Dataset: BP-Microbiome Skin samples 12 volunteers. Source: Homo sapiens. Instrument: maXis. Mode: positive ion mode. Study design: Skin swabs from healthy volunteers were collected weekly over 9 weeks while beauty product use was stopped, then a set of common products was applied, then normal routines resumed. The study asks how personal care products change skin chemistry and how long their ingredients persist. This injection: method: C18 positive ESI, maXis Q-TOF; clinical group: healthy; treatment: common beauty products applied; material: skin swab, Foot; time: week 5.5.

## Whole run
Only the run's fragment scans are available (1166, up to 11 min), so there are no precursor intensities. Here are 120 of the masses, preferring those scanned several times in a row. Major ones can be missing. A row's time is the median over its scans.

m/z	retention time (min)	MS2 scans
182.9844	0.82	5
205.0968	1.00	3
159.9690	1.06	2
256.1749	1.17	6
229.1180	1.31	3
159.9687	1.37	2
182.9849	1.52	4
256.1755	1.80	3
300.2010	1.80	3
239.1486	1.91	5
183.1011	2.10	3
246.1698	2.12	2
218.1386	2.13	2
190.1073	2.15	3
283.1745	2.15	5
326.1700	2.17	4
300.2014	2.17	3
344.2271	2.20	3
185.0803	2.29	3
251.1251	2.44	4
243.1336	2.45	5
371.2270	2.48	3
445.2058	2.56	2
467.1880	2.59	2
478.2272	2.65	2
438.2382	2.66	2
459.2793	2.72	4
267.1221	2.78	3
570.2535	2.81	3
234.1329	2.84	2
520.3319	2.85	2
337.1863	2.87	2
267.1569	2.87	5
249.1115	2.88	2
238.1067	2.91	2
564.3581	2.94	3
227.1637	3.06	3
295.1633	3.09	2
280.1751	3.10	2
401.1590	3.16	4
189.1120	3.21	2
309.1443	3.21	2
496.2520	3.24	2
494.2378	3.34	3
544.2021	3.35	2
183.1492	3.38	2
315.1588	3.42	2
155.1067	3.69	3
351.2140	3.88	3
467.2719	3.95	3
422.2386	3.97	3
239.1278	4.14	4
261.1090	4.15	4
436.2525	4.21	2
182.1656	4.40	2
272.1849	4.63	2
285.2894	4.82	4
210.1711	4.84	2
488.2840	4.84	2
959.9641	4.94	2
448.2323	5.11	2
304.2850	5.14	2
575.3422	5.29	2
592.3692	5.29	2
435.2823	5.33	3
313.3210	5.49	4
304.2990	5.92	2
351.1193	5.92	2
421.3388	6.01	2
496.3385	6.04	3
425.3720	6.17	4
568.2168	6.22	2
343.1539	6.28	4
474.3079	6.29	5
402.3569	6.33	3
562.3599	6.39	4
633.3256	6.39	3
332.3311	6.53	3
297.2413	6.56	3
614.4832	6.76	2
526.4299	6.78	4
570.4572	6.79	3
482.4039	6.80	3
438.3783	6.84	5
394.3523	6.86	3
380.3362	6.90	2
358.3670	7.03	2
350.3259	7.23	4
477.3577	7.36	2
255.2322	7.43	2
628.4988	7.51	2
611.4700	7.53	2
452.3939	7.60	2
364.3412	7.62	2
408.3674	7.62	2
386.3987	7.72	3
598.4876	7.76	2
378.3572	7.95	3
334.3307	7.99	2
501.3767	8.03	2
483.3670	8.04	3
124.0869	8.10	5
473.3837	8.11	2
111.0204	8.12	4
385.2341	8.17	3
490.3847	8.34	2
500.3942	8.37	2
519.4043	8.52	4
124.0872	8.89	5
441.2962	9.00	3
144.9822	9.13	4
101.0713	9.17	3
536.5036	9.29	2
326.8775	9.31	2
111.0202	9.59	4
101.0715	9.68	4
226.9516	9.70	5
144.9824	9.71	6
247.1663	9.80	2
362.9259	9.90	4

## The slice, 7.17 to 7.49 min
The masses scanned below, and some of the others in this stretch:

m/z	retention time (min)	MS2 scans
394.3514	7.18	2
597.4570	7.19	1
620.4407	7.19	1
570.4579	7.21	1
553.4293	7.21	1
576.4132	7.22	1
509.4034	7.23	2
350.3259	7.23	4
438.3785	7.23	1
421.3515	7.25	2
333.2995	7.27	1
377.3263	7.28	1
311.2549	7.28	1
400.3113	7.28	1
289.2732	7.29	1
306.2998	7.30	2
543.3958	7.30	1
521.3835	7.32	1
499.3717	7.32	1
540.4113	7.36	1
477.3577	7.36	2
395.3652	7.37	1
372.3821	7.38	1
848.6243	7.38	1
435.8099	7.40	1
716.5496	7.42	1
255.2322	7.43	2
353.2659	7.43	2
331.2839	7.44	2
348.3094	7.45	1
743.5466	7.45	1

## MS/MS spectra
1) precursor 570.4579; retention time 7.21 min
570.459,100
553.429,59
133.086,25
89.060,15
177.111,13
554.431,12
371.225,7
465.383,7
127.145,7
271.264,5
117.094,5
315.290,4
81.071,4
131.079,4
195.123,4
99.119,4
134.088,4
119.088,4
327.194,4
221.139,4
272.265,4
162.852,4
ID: Likely formula C29H60O9 ([M+NH4]+, ion C29H64NO9+).
Ranked candidates for C29H60O9 [M+NH4]+:
- CCCCCCCCCCCCCOCCOCCOCCOCCOCCOCCOCCOCCO, p=0.33
- CC(C)CCCCCCCCCCOCCOCCOCCOCCOCCOCCOCCOCCO, p=0.07
- something else, p=0.60
Peaks:
- m/z 570.459 C29H64NO9+ (precursor)
- m/z 553.429 C29H61O9+
- m/z 371.225 C16H35O9+
- m/z 271.264 C17H35O2+
- m/z 221.139 C10H21O5+
- m/z 195.123 C8H19O5+
- m/z 177.111 C8H17O4+
- m/z 133.086 C6H13O3+
- m/z 89.060 C4H9O2+
- m/z 81.071 C6H9+

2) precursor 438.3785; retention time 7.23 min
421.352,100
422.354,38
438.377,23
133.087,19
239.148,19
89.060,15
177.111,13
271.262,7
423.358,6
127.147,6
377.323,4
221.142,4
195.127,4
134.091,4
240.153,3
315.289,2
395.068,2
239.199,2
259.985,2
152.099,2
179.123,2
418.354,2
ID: Likely formula C23H48O6 ([M+NH4]+, ion C23H52NO6+).
Ranked candidates for C23H48O6 [M+NH4]+:
- 2-[2-[2-[2-(2-tridecoxyethoxy)ethoxy]ethoxy]ethoxy]ethanol, CCCCCCCCCCCCCOCCOCCOCCOCCOCCO, p=0.37
- CCCCCCCCCCC(C)COCCOCCOCCOCCOCCO (in silico), p=0.03
- something else, p=0.60
Peaks:
- m/z 438.377 C23H52NO6+ (precursor)
- m/z 421.352 C23H49O6+
- m/z 377.323 C21H45O5+
- m/z 239.148 C10H23O6+
- m/z 127.147 C9H19+

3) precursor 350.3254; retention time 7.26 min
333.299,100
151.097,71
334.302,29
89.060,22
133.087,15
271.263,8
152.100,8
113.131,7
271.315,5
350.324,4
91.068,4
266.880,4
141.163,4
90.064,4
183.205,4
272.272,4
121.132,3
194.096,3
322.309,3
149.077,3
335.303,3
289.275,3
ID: Likely formula C19H40O4 ([M+NH4]+, ion C19H44NO4+).
Ranked candidates for C19H40O4 [M+NH4]+:
- 2-[2-(2-tridecoxyethoxy)ethoxy]ethanol, CCCCCCCCCCCCCOCCOCCOCCO, p=0.50
- something else, p=0.50
Peaks:
- m/z 350.324 C19H44NO4+ (precursor)
- m/z 333.299 C19H41O4+
- m/z 271.263 C17H35O2+
- m/z 151.097 C6H15O4+
- m/z 113.131 C8H17+

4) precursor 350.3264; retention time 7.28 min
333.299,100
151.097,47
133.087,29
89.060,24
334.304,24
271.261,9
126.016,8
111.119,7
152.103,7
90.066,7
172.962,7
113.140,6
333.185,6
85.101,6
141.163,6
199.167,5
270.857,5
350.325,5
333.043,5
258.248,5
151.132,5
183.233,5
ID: Likely formula C19H40O4 ([M+NH4]+, ion C19H44NO4+). Class: Organooxygen compounds.
Ranked candidates for C19H40O4 [M+NH4]+:
- 2-[2-(2-tridecoxyethoxy)ethoxy]ethanol, CCCCCCCCCCCCCOCCOCCOCCO, p=0.50
- 2-[2-[2-(11-methyldodecoxy)ethoxy]ethoxy]ethanol, CC(C)CCCCCCCCCCOCCOCCOCCO, p=0.08
- something else, p=0.42
Peaks:
- m/z 350.325 C19H44NO4+ (precursor)
- m/z 333.299 C19H41O4+
- m/z 271.261 C17H35O2+
- m/z 151.097 C6H15O4+
- m/z 141.163 C10H21+
- m/z 85.101 C6H13+

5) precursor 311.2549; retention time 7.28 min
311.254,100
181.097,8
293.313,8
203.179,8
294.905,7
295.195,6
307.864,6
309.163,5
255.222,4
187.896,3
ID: The ion is C17H36NaO3+. Another ion of the same compound would help confirm this.

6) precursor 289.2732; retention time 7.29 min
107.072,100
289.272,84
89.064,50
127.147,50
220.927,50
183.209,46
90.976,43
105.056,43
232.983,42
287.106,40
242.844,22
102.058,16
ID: The ion is C17H37O3+. A better scan would help confirm this. Some main peaks are unassigned, so the spectrum may be mixed.

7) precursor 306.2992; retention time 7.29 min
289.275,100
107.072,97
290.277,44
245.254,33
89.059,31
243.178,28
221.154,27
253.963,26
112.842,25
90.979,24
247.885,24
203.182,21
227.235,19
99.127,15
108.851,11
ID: Best ion formula, uncertain: C17H40NO3+. Another ion of the same compound would help confirm this.

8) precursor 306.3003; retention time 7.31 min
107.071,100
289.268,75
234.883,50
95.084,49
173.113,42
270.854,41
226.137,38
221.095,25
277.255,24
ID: The ion is C17H40NO3+. A better scan would help confirm this. Some main peaks are unassigned, so the spectrum may be mixed.

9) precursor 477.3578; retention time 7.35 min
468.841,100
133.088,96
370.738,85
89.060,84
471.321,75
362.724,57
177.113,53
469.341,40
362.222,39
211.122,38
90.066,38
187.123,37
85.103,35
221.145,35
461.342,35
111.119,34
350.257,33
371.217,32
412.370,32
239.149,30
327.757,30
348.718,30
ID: Best ion formula, uncertain: C29H49O5+. A better scan would help confirm this. Some main peaks are unassigned, so the spectrum may be mixed.

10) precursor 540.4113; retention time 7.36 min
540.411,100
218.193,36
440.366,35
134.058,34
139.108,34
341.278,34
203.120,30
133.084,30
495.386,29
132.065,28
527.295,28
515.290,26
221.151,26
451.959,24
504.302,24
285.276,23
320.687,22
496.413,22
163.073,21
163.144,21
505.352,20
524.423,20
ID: Neutral losses: CH3NO to 495.386. By mass alone: 132.065 C5H10NO3+.

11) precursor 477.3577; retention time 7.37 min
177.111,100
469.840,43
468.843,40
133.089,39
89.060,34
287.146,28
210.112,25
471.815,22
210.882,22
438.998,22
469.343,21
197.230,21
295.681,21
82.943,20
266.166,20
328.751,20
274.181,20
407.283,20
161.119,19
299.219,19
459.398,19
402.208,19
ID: Best ion formula, uncertain: C29H49O5+. A better scan would help confirm this. Some main peaks are unassigned, so the spectrum may be mixed.

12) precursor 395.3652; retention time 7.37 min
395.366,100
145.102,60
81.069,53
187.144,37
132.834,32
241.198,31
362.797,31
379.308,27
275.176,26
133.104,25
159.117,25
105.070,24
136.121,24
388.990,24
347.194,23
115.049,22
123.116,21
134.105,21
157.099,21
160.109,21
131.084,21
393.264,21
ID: Best ion formula, uncertain: C29H47+. A better scan would help confirm this. Some main peaks are unassigned, so the spectrum may be mixed.

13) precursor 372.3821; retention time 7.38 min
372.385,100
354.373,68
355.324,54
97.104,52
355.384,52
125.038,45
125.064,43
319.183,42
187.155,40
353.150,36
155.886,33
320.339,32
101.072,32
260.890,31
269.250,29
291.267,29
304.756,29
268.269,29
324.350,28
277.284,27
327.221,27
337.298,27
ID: Best ion formula, uncertain: C23H50NO2+. A better scan would help confirm this. Some main peaks are unassigned, so the spectrum may be mixed.

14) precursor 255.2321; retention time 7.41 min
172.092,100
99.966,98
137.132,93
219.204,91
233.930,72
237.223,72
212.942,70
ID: Best ion formula, uncertain: C16H31O2+.

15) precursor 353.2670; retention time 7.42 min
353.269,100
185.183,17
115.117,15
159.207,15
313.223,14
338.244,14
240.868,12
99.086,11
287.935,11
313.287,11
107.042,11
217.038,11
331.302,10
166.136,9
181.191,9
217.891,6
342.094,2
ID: The ion is C19H38NaO4+. Another ion of the same compound would help confirm this. Some main peaks are unassigned, so the spectrum may be mixed.

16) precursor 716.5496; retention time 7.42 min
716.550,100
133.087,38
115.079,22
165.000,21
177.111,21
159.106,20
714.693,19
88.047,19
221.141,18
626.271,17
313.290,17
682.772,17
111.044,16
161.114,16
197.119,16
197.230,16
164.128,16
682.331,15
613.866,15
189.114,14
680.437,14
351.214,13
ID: Best ion formula, uncertain: C36H78NO12+. A better scan would help confirm this.

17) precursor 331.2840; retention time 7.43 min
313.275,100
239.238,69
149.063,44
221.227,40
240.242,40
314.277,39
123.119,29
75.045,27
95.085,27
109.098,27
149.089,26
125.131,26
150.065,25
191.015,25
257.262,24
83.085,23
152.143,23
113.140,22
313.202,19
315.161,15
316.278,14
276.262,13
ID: Likely formula C19H38O4 ([M+H]+, ion C19H39O4+).

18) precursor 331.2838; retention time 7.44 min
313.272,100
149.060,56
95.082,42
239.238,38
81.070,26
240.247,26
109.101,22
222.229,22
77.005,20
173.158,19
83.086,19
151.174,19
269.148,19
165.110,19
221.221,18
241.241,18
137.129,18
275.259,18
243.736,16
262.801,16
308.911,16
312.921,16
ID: Likely formula C19H38O4 ([M+H]+, ion C19H39O4+).

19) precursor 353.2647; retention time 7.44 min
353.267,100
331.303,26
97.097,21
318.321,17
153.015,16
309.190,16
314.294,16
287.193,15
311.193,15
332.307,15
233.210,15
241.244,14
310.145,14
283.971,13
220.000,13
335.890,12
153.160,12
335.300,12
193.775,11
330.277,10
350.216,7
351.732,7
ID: Appears at about the same time as scan 17, and together they fit one molecule, C19H38O4, as [M+H]+ there and [M+Na]+ here. That would make the ion C19H38NaO4+.

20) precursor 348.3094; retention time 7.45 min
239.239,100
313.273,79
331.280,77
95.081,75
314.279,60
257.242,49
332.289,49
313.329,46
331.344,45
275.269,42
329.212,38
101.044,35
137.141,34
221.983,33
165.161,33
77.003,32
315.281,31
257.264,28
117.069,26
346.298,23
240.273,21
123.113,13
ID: Elutes with scan 17, and together they fit one molecule, C19H38O4, as [M+H]+ there and [M+NH4]+ here. So this ion is probably C19H42NO4+.

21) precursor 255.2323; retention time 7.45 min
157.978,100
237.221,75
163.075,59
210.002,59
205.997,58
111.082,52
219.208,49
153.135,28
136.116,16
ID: Best ion formula, uncertain: C16H31O2+.

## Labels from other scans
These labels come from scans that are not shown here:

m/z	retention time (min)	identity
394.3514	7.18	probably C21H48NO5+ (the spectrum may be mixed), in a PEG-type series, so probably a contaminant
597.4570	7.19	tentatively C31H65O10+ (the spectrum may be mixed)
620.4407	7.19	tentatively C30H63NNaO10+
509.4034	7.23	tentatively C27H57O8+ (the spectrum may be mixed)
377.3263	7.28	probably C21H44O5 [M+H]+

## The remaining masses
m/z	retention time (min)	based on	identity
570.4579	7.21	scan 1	probably C29H60O9 [M+NH4]+
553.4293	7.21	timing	probably [M+H]+ of the molecule that gives 570.4579 (C29H60O9)
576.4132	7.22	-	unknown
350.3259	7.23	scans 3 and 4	probably C19H40O4 [M+NH4]+, in a PEG-type series, so probably a contaminant
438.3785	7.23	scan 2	probably C23H48O6 [M+NH4]+, in a PEG-type series, so probably a contaminant
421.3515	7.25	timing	probably [M+H]+ of the molecule that gives 438.3785 (C23H48O6), in a PEG-type series, so probably a contaminant
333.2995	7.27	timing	probably [M+H]+ of the molecule that gives 350.3259 (C19H40O4), in a PEG-type series, so probably a contaminant
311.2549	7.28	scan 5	probably C17H36NaO3+
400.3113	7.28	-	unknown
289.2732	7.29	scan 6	probably C17H37O3+ (the spectrum may be mixed)
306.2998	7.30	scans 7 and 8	tentatively C17H40NO3+, in a PEG-type series, so probably a contaminant
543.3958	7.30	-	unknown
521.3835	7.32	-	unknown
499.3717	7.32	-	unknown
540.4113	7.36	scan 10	unknown
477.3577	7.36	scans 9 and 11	tentatively C29H49O5+ (the spectrum may be mixed)
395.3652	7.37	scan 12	tentatively C29H47+ (the spectrum may be mixed)
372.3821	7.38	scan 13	tentatively C23H50NO2+ (the spectrum may be mixed)
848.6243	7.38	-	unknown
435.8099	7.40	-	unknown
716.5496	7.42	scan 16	tentatively C36H78NO12+
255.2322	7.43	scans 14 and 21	tentatively C16H31O2+
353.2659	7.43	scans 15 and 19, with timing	probably [M+Na]+ of the molecule that gives 331.2839 (C19H38O4)
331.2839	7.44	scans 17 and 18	probably C19H38O4 [M+H]+
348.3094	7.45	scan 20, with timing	probably [M+NH4]+ of the molecule that gives 331.2839 (C19H38O4)
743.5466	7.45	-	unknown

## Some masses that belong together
- At 7.21 min, 2 masses probably come from one molecule, C29H60O9: 570.4579 [M+NH4]+ and 553.4293 [M+H]+.
- At 7.23 min, 2 masses probably come from one molecule, C19H40O4, in a PEG-type series, so probably a contaminant: 350.3259 [M+NH4]+ and 333.2995 [M+H]+.
- At 7.23 min, 2 masses probably come from one molecule, C23H48O6, in a PEG-type series, so probably a contaminant: 438.3785 [M+NH4]+ and 421.3515 [M+H]+.
- At 7.44 min, 3 masses probably come from one molecule, C19H38O4: 331.2839 [M+H]+, 353.2659 [M+Na]+ and 348.3094 [M+NH4]+.